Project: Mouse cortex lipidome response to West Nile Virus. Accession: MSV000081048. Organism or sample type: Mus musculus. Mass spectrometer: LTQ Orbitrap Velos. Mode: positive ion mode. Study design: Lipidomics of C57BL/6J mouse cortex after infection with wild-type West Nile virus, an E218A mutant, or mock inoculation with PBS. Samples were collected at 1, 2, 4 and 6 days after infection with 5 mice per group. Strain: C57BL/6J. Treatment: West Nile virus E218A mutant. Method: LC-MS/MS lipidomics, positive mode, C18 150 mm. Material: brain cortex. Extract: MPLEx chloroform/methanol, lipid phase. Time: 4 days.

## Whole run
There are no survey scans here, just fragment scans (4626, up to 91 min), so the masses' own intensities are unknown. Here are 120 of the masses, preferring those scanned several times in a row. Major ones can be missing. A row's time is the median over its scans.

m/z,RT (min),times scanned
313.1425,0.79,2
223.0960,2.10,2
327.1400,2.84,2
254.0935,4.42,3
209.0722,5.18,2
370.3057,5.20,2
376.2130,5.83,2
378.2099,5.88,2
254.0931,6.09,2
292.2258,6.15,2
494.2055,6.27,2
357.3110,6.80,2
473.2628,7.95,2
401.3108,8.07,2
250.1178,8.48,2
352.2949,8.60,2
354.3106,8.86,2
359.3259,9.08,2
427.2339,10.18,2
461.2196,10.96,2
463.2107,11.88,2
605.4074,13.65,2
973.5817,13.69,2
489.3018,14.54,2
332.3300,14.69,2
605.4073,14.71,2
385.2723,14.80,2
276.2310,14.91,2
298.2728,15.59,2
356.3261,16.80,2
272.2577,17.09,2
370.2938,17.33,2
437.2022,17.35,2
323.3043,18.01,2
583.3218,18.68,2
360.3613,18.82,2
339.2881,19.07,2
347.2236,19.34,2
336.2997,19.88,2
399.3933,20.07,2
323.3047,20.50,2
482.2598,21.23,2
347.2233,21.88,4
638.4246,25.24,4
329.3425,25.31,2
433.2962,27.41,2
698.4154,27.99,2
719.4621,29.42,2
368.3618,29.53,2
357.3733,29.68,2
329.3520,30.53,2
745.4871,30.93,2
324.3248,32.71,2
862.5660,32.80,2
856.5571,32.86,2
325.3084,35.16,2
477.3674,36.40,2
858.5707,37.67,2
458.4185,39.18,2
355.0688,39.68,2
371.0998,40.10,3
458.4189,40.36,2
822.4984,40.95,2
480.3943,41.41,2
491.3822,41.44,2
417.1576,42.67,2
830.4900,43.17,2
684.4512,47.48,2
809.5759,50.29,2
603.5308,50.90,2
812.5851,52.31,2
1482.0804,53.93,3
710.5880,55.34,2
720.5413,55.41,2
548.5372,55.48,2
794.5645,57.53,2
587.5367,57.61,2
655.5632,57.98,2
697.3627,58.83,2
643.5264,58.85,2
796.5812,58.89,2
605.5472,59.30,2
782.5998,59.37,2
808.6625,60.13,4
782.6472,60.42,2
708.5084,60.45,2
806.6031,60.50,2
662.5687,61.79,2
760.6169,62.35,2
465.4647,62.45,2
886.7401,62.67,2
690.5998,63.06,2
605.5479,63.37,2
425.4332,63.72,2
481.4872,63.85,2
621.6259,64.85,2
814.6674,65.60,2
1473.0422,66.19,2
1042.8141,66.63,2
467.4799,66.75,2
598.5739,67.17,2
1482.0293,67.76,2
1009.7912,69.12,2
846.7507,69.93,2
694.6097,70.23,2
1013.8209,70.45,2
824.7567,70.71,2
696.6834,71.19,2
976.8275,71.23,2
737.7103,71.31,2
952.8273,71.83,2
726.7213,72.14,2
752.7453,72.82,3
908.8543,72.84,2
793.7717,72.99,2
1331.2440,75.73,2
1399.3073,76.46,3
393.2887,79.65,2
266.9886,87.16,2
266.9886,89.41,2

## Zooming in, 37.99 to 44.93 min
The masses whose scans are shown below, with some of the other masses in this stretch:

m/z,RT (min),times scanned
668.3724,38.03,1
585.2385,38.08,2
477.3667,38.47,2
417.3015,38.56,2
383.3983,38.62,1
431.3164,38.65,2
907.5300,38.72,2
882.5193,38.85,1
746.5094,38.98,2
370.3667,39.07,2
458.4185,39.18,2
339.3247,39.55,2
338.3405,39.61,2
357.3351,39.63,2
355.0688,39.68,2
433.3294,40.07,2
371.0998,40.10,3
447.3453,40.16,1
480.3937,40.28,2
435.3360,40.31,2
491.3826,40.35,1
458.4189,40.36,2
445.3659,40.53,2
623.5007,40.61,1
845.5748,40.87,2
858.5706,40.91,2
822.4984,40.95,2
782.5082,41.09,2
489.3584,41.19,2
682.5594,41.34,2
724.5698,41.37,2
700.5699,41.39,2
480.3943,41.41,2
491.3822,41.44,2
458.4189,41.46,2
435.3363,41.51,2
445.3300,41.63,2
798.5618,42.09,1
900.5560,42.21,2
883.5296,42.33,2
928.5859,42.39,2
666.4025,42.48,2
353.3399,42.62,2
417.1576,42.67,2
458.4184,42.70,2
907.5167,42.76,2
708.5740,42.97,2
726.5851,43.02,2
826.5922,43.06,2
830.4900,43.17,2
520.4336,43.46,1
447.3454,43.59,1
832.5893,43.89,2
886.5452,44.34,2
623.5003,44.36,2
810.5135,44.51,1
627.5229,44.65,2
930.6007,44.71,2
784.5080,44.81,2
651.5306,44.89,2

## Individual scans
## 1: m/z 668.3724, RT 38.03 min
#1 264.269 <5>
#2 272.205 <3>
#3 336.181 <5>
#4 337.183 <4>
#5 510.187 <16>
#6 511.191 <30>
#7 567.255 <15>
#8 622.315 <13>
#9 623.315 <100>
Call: Precursor loses C2H7N to 623.315. Candidate ion formulas, none certain: C31H59NO12P+ 0.12.

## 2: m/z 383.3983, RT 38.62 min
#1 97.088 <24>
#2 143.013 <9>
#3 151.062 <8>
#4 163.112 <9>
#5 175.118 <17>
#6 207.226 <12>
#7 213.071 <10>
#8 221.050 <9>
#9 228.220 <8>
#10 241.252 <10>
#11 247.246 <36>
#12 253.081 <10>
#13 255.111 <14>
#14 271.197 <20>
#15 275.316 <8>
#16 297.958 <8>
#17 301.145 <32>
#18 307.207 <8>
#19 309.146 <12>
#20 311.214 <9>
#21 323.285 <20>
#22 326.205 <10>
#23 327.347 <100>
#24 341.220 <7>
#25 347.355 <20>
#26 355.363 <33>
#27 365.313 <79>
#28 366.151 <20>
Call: Low-mass fragments fit 163.112 C11H15O+.

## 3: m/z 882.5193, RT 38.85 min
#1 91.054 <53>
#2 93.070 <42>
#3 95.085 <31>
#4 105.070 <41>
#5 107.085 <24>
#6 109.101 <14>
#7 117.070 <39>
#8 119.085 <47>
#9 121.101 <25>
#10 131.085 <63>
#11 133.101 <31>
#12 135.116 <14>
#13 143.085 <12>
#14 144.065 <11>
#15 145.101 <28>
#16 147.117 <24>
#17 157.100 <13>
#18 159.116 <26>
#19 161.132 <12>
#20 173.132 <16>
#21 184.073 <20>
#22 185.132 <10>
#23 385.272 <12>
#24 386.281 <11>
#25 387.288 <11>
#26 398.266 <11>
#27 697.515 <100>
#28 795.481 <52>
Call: Best ion formula, uncertain: C50H77NO10P+. (p = 0.53).
Fragment ions:
  91.054: C7H7+
  93.070: C7H9+
  95.085: C7H11+
  105.070: C8H9+
  107.085: C8H11+
  109.101: C8H13+
  117.070: C9H9+
  119.085: C9H11+
  121.101: C9H13+
  131.085: C10H11+
  133.101: C10H13+
  135.116: C10H15+
  143.085: C11H11+
  144.065: C6H10NO3+
  145.101: C11H13+
  147.117: C11H15+
  157.100: C12H13+
  159.116: C12H15+
  161.132: C12H17+
  173.132: C13H17+
  184.073: C5H15NO4P+
  185.132: C14H17+
  386.281: C21H41NO3P+
  387.288: C25H39O3+
  398.266: C18H41NO6P+

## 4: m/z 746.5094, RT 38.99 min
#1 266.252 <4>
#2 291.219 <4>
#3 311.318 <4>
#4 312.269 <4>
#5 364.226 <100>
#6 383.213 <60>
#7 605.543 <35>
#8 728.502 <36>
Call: Best ion formula, uncertain: C43H73NO7P+. A better scan would help confirm this. (p = 0.87).
Fragment ions:
  364.226: C24H30NO2+
  728.502: C43H71NO6P+ (H2O lost)

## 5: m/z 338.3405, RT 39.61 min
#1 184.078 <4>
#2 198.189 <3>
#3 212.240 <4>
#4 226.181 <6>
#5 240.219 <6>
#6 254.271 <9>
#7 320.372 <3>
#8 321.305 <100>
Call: Composition C22H44NO+; not identified further. A better scan would help confirm this.

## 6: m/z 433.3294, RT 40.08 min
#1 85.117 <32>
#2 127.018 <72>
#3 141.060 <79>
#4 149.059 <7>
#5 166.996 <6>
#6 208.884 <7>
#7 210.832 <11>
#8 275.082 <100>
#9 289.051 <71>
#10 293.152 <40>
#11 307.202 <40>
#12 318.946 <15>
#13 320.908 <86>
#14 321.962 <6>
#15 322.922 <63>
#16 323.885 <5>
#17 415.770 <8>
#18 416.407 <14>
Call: Best ion formula, uncertain: C27H45O4+. Much of the strong signal is not assigned to this ion.

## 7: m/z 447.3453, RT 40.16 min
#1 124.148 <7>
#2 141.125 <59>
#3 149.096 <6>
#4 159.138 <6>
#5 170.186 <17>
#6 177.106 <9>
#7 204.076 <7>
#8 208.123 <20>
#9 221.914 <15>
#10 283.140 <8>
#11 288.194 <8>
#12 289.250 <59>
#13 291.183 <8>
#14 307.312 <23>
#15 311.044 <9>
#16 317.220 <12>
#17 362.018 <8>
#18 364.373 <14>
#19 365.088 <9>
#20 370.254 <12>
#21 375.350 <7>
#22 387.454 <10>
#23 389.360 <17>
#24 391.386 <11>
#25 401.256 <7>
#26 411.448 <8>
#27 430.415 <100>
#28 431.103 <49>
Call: Low-mass fragments fit 159.138 C9H19O2+, 149.096 C10H13O+.

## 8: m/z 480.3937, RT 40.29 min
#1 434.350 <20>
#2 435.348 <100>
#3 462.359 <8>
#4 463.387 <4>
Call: Candidate ion formulas, none certain: C31H50N3O+ 0.08.

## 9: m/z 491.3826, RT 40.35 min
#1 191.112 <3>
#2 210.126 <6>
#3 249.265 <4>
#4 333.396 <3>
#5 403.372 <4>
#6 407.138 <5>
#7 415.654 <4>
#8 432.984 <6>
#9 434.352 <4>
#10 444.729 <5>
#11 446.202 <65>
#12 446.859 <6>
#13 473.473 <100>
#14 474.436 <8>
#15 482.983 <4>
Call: Best ion formula, uncertain: C29H51N2O4+. A better scan would help confirm this. Much of the strong signal is not assigned to this ion.

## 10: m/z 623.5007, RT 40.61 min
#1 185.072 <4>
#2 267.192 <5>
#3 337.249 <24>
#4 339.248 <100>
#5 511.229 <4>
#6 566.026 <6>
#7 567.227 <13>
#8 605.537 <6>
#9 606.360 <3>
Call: Best ion formula, uncertain: C41H67O4+. A better scan would help confirm this. Much of the strong signal is not assigned to this ion.

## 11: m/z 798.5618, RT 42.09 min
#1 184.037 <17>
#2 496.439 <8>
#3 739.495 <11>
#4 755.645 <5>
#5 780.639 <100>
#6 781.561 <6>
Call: Best ion formula, uncertain: C44H81NO9P+. A better scan would help confirm this. Much of the strong signal is not assigned to this ion.

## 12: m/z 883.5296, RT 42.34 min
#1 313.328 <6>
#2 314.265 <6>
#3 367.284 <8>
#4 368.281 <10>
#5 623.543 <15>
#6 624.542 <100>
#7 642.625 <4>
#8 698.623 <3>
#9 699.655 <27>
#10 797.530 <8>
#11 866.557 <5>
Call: Best ion formula, uncertain: C47H80O13P+. A better scan would help confirm this.

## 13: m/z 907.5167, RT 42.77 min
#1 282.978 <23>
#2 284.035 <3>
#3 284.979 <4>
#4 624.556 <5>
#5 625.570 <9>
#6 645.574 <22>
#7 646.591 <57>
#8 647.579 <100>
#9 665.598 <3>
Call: Best ion formula, uncertain: C47H79NaO13P+. What was isolated is the M+2 isotope of that ion.

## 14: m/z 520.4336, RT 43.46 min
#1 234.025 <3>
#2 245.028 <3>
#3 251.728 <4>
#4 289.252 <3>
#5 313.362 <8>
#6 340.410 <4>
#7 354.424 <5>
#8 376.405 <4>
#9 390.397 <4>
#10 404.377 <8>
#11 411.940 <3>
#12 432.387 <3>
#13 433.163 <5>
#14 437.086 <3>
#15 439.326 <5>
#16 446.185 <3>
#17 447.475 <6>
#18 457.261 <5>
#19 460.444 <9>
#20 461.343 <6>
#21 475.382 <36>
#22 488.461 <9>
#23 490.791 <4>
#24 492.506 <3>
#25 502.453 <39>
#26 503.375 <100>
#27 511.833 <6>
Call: Best ion formula, uncertain: C32H58NO4+. A better scan would help confirm this. Much of the strong signal is not assigned to this ion.

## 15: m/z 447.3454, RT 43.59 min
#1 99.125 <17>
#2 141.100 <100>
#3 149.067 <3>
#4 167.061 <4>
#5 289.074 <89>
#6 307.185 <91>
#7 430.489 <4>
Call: Best ion formula, uncertain: C28H47O4+. A better scan would help confirm this. Much of the strong signal is not assigned to this ion.

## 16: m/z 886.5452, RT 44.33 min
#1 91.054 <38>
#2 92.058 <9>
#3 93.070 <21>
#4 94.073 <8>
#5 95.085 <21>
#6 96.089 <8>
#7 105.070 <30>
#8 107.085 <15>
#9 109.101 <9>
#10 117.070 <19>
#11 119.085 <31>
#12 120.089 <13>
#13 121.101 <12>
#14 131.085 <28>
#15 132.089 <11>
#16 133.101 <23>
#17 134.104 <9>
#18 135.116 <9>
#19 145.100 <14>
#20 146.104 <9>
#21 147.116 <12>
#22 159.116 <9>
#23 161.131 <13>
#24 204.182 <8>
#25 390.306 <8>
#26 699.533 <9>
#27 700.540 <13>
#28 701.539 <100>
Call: Low-mass fragments fit 159.116 C12H15+, 147.116 C11H15+, 145.100 C11H13+, 135.116 C10H15+, 133.101 C10H13+, 131.085 C10H11+, 121.101 C9H13+, 119.085 C9H11+, 117.070 C9H9+, 109.101 C8H13+, 107.085 C8H11+, 105.070 C8H9+, 95.085 C7H11+, 93.070 C7H9+, 91.054 C7H7+. Often a marker: 91.054 (benzyl or tropylium); isomers are possible.

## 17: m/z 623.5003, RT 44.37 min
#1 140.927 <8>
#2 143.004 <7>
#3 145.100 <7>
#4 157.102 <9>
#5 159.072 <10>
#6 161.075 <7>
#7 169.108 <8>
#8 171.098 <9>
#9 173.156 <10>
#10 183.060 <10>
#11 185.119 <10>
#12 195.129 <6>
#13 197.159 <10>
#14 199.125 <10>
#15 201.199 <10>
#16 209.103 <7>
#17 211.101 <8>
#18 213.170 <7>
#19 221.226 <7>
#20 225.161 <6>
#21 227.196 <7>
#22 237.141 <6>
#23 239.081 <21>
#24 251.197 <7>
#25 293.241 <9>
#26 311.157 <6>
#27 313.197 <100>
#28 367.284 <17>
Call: Composition C41H67O4+; not identified further. A better scan would help confirm this.

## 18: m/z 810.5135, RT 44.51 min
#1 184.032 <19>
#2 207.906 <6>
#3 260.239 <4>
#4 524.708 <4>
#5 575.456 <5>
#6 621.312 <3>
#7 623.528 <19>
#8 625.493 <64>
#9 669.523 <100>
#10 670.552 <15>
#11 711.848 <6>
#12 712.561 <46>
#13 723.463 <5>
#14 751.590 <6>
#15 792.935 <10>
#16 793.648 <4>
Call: A weak lead: PS 38:6, C44H74NO10P, [M+H]+. What was isolated is the M+2 isotope of that ion. (p = 0.54)

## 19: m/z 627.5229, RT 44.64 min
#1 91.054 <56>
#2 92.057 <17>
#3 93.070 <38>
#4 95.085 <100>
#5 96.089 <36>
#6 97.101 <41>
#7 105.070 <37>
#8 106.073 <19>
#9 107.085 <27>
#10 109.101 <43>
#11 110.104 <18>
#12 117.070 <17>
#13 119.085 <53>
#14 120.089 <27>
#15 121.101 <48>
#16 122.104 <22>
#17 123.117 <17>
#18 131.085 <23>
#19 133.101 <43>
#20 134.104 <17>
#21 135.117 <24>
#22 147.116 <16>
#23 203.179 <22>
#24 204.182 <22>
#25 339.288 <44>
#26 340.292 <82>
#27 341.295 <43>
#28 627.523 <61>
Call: Low-mass fragments fit 147.116 C11H15+, 135.117 C10H15+, 133.101 C10H13+, 131.085 C10H11+, 123.117 C9H15+, 121.101 C9H13+, 119.085 C9H11+, 117.070 C9H9+, 109.101 C8H13+, 107.085 C8H11+, 105.070 C8H9+, 97.101 C7H13+, 95.085 C7H11+, 93.070 C7H9+, 91.054 C7H7+. Often a marker: 91.054 (benzyl or tropylium); isomers are possible.

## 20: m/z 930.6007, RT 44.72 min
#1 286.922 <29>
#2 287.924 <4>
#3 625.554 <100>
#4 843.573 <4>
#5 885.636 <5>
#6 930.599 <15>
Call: Best ion formula, uncertain: C49H89NO13P+. A better scan would help confirm this. (p = 0.70).
Fragment ions:
  625.554: C42H73O3+
  843.573: C46H84O11P+ (C3H5NO2 lost)
  930.599: C49H89NO13P+ precursor

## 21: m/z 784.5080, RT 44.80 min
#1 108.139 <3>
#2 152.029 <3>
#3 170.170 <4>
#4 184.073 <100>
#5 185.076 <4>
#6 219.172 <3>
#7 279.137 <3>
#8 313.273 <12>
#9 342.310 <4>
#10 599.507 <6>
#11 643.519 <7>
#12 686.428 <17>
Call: A weak lead: PS 36:4, C42H74NO10P, [M+H]+. A better scan would help confirm this. (p = 0.68).
Fragment ions:
  184.073: C5H15NO4P+
  313.273: C19H37O3+
  643.519: C41H72O3P+
  686.428: C40H63O7P+•

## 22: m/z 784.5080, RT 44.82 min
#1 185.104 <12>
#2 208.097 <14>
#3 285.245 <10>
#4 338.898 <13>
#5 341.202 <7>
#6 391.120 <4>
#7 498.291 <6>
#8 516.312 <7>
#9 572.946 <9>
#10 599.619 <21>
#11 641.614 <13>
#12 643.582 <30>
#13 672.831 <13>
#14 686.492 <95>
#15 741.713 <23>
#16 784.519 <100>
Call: C42H75NO10P+; most likely C42H74NO10P as [M+H]+. No structure assigned. A better scan would help confirm this. (p = 0.93).
Fragment ions:
  208.097: C11H14NO3+
  285.245: C20H31N+•
  686.492: C41H69NO5P+
  784.519: C42H75NO10P+ precursor

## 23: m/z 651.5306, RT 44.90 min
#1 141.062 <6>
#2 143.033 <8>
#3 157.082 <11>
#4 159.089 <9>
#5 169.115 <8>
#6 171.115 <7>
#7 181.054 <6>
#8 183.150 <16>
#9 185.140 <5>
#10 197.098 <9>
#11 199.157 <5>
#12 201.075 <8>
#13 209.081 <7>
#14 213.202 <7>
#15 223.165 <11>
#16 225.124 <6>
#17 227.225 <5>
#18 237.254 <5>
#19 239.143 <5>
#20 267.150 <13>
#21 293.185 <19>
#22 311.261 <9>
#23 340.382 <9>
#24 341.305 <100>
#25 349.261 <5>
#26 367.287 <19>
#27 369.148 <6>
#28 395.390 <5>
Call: C43H71O4+; most likely C43H72O5 as [M+H-H2O]+. No structure assigned. (p = 0.88). Likely class: Glycerolipids. A better scan would help confirm this.
Fragment ions:
  143.033: C6H7O4+
  209.081: C11H13O4+
  239.143: C17H19O+
  341.305: C21H41O3+

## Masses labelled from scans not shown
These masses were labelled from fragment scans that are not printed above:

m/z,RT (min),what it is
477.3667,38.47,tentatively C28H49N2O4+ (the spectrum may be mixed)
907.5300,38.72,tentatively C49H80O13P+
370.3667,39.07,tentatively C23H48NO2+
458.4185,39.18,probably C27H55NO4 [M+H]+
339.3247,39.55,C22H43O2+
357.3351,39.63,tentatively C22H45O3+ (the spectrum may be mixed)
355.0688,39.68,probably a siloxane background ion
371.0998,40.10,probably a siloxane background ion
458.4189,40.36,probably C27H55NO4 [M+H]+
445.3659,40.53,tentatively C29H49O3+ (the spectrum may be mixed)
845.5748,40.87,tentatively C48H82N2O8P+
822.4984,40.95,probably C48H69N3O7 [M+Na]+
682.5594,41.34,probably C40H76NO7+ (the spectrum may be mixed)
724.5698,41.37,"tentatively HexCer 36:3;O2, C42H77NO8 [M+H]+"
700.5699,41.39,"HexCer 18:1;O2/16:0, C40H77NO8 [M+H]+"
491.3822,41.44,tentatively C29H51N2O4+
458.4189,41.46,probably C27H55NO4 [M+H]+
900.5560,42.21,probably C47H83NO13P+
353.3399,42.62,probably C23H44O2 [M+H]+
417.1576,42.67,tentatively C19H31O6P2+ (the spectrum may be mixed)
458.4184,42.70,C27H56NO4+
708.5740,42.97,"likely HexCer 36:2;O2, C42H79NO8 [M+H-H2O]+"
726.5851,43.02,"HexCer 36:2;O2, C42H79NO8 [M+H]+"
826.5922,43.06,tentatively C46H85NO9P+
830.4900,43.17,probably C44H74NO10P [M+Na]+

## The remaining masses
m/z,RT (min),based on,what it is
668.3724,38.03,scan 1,unknown
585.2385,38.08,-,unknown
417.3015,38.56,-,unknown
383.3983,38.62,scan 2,unknown
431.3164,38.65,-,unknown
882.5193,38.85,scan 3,tentatively C50H77NO10P+
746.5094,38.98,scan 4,tentatively C43H73NO7P+
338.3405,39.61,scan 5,probably C22H44NO+
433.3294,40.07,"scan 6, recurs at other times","tentatively C27H45O4+ (the spectrum may be mixed) (perhaps background, or a peak's tail)"
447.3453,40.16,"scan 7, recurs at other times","unknown (perhaps background, or a peak's tail)"
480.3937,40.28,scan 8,unknown
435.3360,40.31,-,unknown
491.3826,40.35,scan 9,tentatively C29H51N2O4+ (the spectrum may be mixed)
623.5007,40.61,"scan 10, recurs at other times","tentatively C41H67O4+ (the spectrum may be mixed) (perhaps background, or a peak's tail)"
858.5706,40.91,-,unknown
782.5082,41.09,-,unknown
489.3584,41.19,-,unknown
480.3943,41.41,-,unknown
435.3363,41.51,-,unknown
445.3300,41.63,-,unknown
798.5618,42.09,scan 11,tentatively C44H81NO9P+ (the spectrum may be mixed)
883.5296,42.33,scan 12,tentatively C47H80O13P+
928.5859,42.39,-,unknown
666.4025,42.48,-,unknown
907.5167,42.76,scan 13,perhaps an isotope peak of C47H79NaO13P+
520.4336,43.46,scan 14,tentatively C32H58NO4+ (the spectrum may be mixed)
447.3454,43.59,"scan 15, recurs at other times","tentatively C28H47O4+ (the spectrum may be mixed) (perhaps background, or a peak's tail)"
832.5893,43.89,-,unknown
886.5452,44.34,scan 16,unknown
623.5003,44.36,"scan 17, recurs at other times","probably C41H67O4+ (perhaps background, or a peak's tail)"
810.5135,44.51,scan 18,perhaps an isotope peak of C44H75NO10P+
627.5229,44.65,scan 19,unknown
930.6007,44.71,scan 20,tentatively C49H89NO13P+
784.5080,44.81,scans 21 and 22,"tentatively PS 36:4, C42H74NO10P [M+H]+"
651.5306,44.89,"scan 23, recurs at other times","probably C43H72O5 [M+H-H2O]+ (perhaps background, or a peak's tail)"